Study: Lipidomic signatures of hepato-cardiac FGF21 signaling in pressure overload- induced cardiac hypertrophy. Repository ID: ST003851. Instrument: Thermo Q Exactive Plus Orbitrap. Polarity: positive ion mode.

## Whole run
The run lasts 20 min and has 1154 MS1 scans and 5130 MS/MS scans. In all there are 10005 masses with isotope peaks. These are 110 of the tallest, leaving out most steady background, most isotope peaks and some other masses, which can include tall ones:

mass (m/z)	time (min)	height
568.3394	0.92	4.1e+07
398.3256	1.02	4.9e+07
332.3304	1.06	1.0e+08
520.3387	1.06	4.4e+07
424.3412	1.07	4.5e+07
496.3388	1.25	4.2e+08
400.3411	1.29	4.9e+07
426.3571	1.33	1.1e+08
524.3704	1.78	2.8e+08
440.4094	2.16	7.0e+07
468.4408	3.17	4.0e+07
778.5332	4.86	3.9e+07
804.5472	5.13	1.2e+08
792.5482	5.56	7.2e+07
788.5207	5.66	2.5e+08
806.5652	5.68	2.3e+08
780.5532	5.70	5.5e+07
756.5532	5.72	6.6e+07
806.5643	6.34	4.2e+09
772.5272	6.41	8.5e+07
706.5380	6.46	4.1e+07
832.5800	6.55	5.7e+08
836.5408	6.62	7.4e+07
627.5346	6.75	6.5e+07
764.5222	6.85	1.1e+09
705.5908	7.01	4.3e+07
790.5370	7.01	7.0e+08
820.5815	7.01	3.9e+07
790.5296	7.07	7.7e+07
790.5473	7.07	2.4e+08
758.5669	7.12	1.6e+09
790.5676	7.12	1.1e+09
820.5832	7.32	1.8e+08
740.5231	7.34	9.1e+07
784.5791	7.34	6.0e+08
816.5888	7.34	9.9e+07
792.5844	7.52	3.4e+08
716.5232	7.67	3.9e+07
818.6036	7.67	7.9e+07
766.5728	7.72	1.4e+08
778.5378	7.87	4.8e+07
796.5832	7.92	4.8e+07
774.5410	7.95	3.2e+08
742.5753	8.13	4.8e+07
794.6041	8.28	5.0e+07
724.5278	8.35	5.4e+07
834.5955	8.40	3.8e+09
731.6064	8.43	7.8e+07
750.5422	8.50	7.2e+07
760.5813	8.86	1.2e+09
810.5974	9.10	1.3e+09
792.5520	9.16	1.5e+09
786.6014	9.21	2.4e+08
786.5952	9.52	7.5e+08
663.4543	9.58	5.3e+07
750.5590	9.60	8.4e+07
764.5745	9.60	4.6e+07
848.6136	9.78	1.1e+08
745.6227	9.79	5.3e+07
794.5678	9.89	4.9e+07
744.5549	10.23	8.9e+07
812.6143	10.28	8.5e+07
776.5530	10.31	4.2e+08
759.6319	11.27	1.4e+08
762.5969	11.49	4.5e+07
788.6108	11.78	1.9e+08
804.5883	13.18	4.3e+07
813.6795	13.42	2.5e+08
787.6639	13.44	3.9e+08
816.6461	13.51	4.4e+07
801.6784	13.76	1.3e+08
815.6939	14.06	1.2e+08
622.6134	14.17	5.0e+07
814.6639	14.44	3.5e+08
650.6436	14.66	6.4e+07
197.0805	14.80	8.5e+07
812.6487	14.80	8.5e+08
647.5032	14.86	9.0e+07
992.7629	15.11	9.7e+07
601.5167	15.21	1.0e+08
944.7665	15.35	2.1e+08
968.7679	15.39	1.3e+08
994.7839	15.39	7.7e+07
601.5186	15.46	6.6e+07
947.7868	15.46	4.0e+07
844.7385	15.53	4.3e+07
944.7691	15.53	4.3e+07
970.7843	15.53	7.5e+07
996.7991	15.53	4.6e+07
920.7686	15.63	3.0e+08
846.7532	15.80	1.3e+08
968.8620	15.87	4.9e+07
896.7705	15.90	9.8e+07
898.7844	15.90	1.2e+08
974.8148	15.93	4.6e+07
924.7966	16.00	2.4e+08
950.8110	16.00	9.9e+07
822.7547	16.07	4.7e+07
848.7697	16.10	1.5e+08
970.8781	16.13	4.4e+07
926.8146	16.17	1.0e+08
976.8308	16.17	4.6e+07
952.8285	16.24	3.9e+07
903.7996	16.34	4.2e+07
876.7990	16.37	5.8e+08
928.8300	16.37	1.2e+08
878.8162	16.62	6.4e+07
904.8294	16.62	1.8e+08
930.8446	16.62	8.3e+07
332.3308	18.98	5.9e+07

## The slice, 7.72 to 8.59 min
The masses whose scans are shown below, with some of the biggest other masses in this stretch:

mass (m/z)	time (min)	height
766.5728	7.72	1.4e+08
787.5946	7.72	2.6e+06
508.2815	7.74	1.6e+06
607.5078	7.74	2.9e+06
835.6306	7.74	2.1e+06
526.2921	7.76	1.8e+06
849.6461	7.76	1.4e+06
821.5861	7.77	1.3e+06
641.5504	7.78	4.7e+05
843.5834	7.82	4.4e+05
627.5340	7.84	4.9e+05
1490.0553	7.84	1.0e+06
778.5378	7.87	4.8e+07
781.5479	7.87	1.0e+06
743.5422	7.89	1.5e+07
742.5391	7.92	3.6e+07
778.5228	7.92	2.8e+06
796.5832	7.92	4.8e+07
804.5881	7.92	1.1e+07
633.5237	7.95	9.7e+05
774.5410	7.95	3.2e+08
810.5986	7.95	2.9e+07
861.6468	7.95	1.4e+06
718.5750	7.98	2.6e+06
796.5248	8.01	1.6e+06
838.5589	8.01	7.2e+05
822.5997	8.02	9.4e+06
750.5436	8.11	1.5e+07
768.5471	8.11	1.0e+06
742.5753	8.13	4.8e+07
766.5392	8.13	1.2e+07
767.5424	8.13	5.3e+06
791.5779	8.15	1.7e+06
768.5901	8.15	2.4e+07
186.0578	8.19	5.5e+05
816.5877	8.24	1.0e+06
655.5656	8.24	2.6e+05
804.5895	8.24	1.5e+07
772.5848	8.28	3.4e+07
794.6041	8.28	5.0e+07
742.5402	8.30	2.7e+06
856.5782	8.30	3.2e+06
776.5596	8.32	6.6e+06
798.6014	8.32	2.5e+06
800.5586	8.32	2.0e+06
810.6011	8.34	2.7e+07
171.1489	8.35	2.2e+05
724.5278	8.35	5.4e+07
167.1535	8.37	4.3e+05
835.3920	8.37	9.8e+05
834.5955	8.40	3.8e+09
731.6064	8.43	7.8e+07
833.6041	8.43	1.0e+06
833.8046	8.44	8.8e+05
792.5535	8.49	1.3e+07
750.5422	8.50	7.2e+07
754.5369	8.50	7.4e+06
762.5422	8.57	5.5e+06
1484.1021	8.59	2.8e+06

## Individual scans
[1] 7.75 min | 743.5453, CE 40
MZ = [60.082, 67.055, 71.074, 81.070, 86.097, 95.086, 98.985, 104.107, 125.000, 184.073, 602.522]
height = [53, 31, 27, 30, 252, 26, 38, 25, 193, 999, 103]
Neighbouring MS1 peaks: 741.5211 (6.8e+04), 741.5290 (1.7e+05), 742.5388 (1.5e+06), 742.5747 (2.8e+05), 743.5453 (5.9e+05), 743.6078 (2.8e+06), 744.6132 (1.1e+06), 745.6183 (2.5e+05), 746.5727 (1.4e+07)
Ion formula probably C41H77NO8P+. The selected precursor is its M+1 isotope peak. The spectrum may be mixed.

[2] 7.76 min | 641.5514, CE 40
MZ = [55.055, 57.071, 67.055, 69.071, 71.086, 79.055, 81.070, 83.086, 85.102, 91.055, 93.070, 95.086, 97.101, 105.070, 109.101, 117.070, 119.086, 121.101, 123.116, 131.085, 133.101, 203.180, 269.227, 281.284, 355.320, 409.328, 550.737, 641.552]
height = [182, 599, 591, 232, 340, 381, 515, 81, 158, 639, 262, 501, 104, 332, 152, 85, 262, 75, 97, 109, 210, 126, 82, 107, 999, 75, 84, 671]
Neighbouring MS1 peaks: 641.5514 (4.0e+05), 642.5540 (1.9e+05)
Ion formula probably C42H73O4+.
Annotated peaks:
641.552 = C42H73O4+ precursor
281.284 = C19H37O+
269.227 = C20H29+
203.180 = C15H23+
133.101 = C10H13+
131.085 = C10H11+
123.116 = C9H15+
121.101 = C9H13+
119.086 = C9H11+
117.070 = C9H9+
109.101 = C8H13+
105.070 = C8H9+
97.101 = C7H13+
95.086 = C7H11+
93.070 = C7H9+
91.055 = C7H7+
85.102 = C6H13+
83.086 = C6H11+
81.070 = C6H9+
79.055 = C6H7+
71.086 = C5H11+
69.071 = C5H9+
67.055 = C5H7+
57.071 = C4H9+
55.055 = C4H7+

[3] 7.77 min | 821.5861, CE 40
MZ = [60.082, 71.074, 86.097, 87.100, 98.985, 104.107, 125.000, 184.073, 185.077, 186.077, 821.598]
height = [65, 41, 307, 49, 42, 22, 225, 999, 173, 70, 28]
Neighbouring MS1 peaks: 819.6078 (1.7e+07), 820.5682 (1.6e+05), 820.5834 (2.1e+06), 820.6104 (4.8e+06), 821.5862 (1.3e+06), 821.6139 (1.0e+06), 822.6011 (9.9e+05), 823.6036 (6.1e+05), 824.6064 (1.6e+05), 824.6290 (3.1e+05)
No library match. Formula: undetermined. Small ions: 86.097 C5H12N+, 60.082 C3H10N+.

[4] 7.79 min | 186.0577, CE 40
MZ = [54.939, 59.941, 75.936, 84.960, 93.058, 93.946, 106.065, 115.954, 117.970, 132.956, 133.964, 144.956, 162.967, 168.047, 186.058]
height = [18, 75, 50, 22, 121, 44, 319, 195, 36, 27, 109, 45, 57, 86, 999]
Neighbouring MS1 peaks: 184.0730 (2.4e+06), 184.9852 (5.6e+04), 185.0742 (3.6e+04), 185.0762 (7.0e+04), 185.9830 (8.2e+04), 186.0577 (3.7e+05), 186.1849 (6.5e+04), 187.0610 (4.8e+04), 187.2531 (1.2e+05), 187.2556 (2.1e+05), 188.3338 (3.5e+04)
Ion formula probably C8H12NO2S+. The call may need more than this one scan.

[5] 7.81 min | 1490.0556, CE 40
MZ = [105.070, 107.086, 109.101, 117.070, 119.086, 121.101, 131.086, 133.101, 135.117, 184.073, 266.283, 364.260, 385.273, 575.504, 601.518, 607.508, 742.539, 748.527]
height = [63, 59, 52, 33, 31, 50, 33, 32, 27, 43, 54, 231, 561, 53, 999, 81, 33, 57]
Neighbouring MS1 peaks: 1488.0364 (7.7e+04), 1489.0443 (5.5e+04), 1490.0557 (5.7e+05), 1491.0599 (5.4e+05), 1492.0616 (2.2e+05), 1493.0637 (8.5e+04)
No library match. Formula: undetermined. Small ions: 121.101 C9H13+, 109.101 C8H13+, 107.086 C8H11+, 105.070 C8H9+.

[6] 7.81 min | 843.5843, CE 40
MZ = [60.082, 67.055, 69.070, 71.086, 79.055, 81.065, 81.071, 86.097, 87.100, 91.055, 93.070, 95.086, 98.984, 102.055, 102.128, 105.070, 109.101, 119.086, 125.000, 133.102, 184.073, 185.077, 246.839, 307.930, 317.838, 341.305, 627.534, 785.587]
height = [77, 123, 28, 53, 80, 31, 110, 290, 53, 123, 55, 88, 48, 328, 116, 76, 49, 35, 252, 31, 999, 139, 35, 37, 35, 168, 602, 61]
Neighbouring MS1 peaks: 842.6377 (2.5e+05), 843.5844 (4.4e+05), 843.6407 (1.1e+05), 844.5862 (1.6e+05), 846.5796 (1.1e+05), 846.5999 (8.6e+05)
Tentatively the lipid PS 39:4 (C45H80NO10P, [M+NH4]+). Another ion of the same compound would help confirm this.
Annotated peaks:
341.305 = C21H41O3+
184.073 = C5H15NO4P+
125.000 = C2H6O4P+
109.101 = C8H13+
105.070 = C8H9+
102.128 = C6H16N+
102.055 = C4H8NO2+
98.984 = H4O4P+
95.086 = C7H11+
93.070 = C7H9+
91.055 = C7H7+
86.097 = C5H12N+
81.071 = C6H9+
79.055 = C6H7+
71.086 = C5H11+
67.055 = C5H7+
60.082 = C3H10N+

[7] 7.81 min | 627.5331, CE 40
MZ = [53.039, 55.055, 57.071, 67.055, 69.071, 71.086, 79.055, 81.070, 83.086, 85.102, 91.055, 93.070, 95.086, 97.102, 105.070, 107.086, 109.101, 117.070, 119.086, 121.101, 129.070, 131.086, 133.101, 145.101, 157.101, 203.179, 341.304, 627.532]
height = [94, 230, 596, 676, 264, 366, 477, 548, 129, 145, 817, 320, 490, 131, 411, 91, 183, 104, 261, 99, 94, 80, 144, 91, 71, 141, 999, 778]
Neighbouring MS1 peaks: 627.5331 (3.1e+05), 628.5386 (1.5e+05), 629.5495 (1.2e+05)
Ion formula probably C41H71O4+.
Annotated peaks:
627.532 = C41H71O4+ precursor
203.179 = C15H23+
157.101 = C12H13+
145.101 = C11H13+
133.101 = C10H13+
131.086 = C10H11+
129.070 = C10H9+
121.101 = C9H13+
119.086 = C9H11+
117.070 = C9H9+
109.101 = C8H13+
107.086 = C8H11+
105.070 = C8H9+
97.102 = C7H13+
95.086 = C7H11+
93.070 = C7H9+
91.055 = C7H7+
85.102 = C6H13+
83.086 = C6H11+
81.070 = C6H9+
79.055 = C6H7+
71.086 = C5H11+
69.071 = C5H9+
67.055 = C5H7+
57.071 = C4H9+
55.055 = C4H7+
53.039 = C4H5+

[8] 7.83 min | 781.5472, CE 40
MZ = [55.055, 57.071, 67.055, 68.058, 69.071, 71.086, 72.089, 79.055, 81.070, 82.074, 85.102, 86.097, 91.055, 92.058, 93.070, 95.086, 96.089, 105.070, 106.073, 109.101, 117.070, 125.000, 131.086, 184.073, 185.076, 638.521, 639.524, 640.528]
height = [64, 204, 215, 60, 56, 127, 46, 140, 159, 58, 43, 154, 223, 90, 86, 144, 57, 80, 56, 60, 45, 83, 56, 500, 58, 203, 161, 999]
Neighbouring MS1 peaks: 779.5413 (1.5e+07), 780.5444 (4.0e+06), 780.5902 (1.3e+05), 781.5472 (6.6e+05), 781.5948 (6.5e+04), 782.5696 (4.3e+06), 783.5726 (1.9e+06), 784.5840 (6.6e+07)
Composition C43H78N2O8P+; not identified further. Another ion of the same compound would help confirm this.
Annotated peaks:
184.073 = C5H15NO4P+
131.086 = C10H11+
125.000 = C2H6O4P+
117.070 = C9H9+
109.101 = C8H13+
105.070 = C8H9+
95.086 = C7H11+
93.070 = C7H9+
91.055 = C7H7+
86.097 = C5H12N+
85.102 = C6H13+
81.070 = C6H9+
79.055 = C6H7+
71.086 = C5H11+
69.071 = C5H9+
67.055 = C5H7+
57.071 = C4H9+
55.055 = C4H7+

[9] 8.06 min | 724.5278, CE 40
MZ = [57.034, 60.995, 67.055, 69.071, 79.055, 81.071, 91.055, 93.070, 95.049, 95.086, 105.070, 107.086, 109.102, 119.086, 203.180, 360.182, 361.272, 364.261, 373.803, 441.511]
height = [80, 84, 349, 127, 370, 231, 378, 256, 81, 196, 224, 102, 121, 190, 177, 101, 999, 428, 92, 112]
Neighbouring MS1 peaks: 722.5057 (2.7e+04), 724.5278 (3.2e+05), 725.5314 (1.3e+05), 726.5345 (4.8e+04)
Composition C41H75NO7P+; not identified further.
Annotated peaks:
364.261 = C18H39NO4P+
203.180 = C15H23+
119.086 = C9H11+
109.102 = C8H13+
107.086 = C8H11+
105.070 = C8H9+
95.086 = C7H11+
95.049 = C6H7O+
93.070 = C7H9+
91.055 = C7H7+
81.071 = C6H9+
79.055 = C6H7+
69.071 = C5H9+
67.055 = C5H7+
57.034 = C3H5O+

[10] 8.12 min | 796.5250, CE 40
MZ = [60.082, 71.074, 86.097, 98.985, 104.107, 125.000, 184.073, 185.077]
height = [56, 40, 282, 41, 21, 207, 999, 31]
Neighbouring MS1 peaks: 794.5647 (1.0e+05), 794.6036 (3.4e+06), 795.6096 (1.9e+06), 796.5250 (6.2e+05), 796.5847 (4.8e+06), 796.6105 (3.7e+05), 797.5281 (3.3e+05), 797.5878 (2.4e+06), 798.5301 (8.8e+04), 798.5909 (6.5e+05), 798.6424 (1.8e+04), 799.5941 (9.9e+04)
Ion formula probably C45H76NNaO7P+. Class: Glycerophospholipids. Another ion of the same compound would help confirm this. The spectrum may be mixed.
Annotated peaks:
86.097 = C5H12N+
60.082 = C3H10N+

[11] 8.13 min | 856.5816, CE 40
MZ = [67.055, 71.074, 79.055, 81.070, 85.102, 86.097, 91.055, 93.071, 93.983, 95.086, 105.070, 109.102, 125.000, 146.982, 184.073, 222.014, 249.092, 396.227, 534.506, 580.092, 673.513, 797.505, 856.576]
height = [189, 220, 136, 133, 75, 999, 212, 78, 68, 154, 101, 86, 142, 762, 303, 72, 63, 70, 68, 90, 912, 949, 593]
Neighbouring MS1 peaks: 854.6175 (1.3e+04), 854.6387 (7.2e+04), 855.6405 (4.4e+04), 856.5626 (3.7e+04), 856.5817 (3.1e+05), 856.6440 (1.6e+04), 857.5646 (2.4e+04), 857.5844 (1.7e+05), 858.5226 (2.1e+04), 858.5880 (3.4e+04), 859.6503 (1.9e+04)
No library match. Formula: undetermined. Small ions: 109.102 C8H13+, 105.070 C8H9+, 95.086 C7H11+, 91.055 C7H7+, 86.097 C5H12N+, 85.102 C6H13+, 81.070 C6H9+, 79.055 C6H7+, 67.055 C5H7+. Often a marker: 91.055 (benzyl or tropylium); isomers are possible.

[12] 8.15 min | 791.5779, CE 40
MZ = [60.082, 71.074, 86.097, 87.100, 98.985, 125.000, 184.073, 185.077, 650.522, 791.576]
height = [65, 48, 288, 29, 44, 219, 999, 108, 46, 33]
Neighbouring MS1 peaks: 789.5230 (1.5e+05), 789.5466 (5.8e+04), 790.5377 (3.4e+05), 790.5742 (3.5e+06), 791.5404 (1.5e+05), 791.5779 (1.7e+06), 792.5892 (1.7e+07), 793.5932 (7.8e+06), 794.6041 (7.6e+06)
Likely the lipid PC O-38:7 (C46H80NO7P, [M+H]+). The selected precursor is its M+1 isotope peak.

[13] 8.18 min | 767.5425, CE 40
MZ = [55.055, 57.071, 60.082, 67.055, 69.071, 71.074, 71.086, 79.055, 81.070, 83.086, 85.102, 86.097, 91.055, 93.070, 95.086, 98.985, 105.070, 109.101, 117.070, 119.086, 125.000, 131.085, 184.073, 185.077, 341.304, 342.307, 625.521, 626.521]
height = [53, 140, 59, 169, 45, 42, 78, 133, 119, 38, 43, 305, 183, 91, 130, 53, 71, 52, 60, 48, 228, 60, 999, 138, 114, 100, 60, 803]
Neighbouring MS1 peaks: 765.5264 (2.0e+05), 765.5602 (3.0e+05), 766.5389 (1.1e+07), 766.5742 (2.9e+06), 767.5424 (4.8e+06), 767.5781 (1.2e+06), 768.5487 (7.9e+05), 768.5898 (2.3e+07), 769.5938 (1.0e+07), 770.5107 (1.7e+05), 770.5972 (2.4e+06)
Composition C43H77NO8P+; not identified further. The selected precursor is its M+1 isotope peak.

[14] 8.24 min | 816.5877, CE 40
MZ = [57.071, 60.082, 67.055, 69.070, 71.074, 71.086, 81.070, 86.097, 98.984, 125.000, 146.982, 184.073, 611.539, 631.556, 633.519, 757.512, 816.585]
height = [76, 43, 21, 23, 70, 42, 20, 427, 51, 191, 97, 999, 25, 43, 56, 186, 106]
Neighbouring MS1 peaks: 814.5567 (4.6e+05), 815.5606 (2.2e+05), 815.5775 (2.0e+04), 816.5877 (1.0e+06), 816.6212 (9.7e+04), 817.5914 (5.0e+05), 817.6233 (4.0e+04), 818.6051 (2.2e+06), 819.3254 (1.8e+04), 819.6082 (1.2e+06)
Ion formula probably C46H84NNaO7P+. Class: Glycerophospholipids.
Annotated peaks:
816.585 = C46H84NNaO7P+ precursor
146.982 = C2H5NaO4P+
86.097 = C5H12N+
71.086 = C5H11+
60.082 = C3H10N+
57.071 = C4H9+

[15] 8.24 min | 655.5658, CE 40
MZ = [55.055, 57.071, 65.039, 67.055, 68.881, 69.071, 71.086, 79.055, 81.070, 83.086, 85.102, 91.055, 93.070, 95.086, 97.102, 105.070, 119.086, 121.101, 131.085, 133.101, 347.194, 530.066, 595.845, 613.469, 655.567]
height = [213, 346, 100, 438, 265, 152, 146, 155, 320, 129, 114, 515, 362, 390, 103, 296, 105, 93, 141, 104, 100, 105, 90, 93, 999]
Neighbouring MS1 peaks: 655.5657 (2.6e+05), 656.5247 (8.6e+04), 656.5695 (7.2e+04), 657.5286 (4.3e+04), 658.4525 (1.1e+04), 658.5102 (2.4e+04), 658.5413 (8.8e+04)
Ion formula probably C43H75O4+.
Annotated peaks:
655.567 = C43H75O4+ precursor
133.101 = C10H13+
131.085 = C10H11+
121.101 = C9H13+
119.086 = C9H11+
105.070 = C8H9+
97.102 = C7H13+
95.086 = C7H11+
93.070 = C7H9+
91.055 = C7H7+
85.102 = C6H13+
83.086 = C6H11+
81.070 = C6H9+
79.055 = C6H7+
71.086 = C5H11+
69.071 = C5H9+
67.055 = C5H7+
65.039 = C5H5+
57.071 = C4H9+
55.055 = C4H7+

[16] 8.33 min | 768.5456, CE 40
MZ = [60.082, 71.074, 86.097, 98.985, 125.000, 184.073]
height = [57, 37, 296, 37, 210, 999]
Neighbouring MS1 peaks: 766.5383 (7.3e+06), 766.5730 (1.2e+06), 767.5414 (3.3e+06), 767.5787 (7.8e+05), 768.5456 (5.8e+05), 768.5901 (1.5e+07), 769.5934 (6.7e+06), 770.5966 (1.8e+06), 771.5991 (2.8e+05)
Ion formula probably C43H77NO8P+. The selected precursor is its M+2 isotope peak. The spectrum may be mixed.

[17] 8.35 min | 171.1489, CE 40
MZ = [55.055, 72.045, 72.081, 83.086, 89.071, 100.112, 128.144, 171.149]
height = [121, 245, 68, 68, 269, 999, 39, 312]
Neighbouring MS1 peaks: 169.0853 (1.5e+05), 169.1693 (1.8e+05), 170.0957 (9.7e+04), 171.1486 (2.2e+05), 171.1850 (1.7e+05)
Likely formula C9H18N2O ([M+H]+, ion C9H19N2O+).
Annotated peaks:
171.149 = C9H19N2O+ precursor
100.112 = C6H14N+ (C3H5NO lost)
89.071 = C3H9N2O+ (C6H10 lost)
83.086 = C6H11+ (C3H8N2O lost)
72.081 = C4H10N+ (C5H9NO lost)
72.045 = C3H6NO+ (C6H13N lost)
55.055 = C4H7+

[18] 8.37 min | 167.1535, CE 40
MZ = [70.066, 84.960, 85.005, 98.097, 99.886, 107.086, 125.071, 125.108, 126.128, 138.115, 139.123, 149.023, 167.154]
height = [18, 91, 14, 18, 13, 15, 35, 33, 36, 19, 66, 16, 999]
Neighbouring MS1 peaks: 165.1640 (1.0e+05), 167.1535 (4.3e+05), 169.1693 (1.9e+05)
Composition C10H19N2+; not identified further.
Annotated peaks:
167.154 = C10H19N2+ precursor
139.123 = C8H15N2+ (C2H4 lost)
126.128 = C8H16N+ (C2H3N lost)
125.108 = C7H13N2+ (C3H6 lost)
107.086 = C8H11+ (C2H8N2 lost)
98.097 = C6H12N+ (C4H7N lost)
70.066 = C4H8N+ (C6H11N lost)

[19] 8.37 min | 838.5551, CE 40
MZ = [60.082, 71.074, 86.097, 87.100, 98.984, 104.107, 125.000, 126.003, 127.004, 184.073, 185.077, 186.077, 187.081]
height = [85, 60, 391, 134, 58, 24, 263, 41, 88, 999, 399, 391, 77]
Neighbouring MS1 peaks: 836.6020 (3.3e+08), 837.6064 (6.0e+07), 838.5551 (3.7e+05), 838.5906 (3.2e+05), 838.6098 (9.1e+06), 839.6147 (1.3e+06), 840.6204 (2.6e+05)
Ion formula probably C44H82NNaO10P+. Another ion of the same compound would help confirm this. The spectrum may be mixed.
Annotated peaks:
186.077 = C8H12NO4+
86.097 = C5H12N+
60.082 = C3H10N+

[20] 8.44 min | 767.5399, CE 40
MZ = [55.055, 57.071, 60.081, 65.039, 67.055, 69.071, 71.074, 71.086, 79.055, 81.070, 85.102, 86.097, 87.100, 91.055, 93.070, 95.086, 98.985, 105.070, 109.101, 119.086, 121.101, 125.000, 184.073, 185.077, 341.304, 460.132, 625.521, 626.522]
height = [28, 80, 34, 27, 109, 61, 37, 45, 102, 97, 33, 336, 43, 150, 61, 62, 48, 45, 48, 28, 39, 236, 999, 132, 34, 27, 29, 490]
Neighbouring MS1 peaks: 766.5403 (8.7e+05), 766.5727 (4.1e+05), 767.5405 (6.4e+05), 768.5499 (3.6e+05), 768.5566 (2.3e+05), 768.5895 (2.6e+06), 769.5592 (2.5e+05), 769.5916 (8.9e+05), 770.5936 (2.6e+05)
Composition C43H77NO8P+; not identified further. The selected precursor is its M+1 isotope peak.

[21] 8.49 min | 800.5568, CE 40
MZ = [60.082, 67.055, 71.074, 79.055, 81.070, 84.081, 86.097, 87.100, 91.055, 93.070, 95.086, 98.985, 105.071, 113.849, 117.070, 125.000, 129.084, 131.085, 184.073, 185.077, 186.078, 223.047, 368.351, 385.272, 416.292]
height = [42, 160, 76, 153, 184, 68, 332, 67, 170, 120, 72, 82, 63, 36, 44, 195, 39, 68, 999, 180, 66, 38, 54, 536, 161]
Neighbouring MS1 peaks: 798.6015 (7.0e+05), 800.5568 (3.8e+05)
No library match. Formula: undetermined. Small ions: 131.085 C10H11+, 105.071 C8H9+, 95.086 C7H11+, 93.070 C7H9+, 91.055 C7H7+, 86.097 C5H12N+, 84.081 C5H10N+, 81.070 C6H9+, 79.055 C6H7+, 67.055 C5H7+. Often a marker: 91.055 (benzyl or tropylium); isomers are possible.

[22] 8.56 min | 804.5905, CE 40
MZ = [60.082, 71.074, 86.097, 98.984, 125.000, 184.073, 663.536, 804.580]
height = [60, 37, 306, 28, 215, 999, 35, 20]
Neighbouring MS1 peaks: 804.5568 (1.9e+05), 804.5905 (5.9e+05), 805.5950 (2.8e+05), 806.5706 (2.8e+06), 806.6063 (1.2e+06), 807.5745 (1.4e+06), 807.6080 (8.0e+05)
Ion formula probably C47H83NO7P+.
Annotated peaks:
184.073 = C5H15NO4P+
125.000 = C2H6O4P+
86.097 = C5H12N+
60.082 = C3H10N+

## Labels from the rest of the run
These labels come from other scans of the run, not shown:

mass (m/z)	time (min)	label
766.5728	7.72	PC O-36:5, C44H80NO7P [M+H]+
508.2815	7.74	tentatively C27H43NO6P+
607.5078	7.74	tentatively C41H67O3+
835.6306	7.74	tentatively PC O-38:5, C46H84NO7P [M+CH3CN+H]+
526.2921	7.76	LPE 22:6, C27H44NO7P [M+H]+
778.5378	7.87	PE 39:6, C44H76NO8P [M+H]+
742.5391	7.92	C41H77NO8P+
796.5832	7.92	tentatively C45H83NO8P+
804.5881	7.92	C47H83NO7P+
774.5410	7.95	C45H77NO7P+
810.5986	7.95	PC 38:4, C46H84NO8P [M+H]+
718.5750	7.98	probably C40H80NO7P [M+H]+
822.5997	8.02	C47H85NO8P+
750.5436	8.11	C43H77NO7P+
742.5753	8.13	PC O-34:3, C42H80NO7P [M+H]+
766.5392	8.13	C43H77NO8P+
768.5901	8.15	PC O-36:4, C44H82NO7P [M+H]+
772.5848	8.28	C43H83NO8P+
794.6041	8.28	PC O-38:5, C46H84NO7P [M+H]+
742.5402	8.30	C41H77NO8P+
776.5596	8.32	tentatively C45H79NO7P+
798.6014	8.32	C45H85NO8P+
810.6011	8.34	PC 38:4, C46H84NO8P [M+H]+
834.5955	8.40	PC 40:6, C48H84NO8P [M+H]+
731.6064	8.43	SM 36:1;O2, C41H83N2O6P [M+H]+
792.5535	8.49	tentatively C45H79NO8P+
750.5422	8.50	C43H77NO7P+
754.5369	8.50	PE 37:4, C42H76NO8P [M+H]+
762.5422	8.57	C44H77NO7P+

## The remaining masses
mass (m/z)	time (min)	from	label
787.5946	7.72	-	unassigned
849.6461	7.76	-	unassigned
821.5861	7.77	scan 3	unassigned
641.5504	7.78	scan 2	tentatively C42H73O4+
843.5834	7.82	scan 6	tentatively PS 39:4, C45H80NO10P [M+NH4]+
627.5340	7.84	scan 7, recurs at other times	tentatively C41H71O4+ (perhaps background, or a peak's tail)
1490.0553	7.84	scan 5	unassigned
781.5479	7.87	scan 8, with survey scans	probably an isotope peak of 778.5378, and not the ion that its scan alone suggests
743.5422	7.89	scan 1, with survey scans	probably an isotope peak of 742.5391
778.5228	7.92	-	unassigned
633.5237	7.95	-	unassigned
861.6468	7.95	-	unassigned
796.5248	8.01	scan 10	tentatively C45H76NNaO7P+ (the spectrum may be mixed)
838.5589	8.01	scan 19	tentatively C44H82NNaO10P+ (the spectrum may be mixed)
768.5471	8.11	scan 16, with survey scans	probably an isotope peak of 766.5392
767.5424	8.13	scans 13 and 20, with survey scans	probably an isotope peak of 766.5392
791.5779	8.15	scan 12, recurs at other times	perhaps an isotope peak of C46H81NO7P+ (perhaps background, or a peak's tail)
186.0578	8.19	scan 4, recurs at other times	tentatively C8H12NO2S+ (perhaps background, or a peak's tail)
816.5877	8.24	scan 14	tentatively C46H84NNaO7P+
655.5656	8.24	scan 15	tentatively C43H75O4+
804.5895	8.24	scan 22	tentatively C47H83NO7P+
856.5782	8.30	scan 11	unassigned
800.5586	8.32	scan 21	unassigned
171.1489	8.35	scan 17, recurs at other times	probably C9H18N2O [M+H]+ (perhaps background, or a peak's tail)
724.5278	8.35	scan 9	C41H75NO7P+
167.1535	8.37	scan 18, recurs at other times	C10H19N2+ (perhaps background, or a peak's tail)
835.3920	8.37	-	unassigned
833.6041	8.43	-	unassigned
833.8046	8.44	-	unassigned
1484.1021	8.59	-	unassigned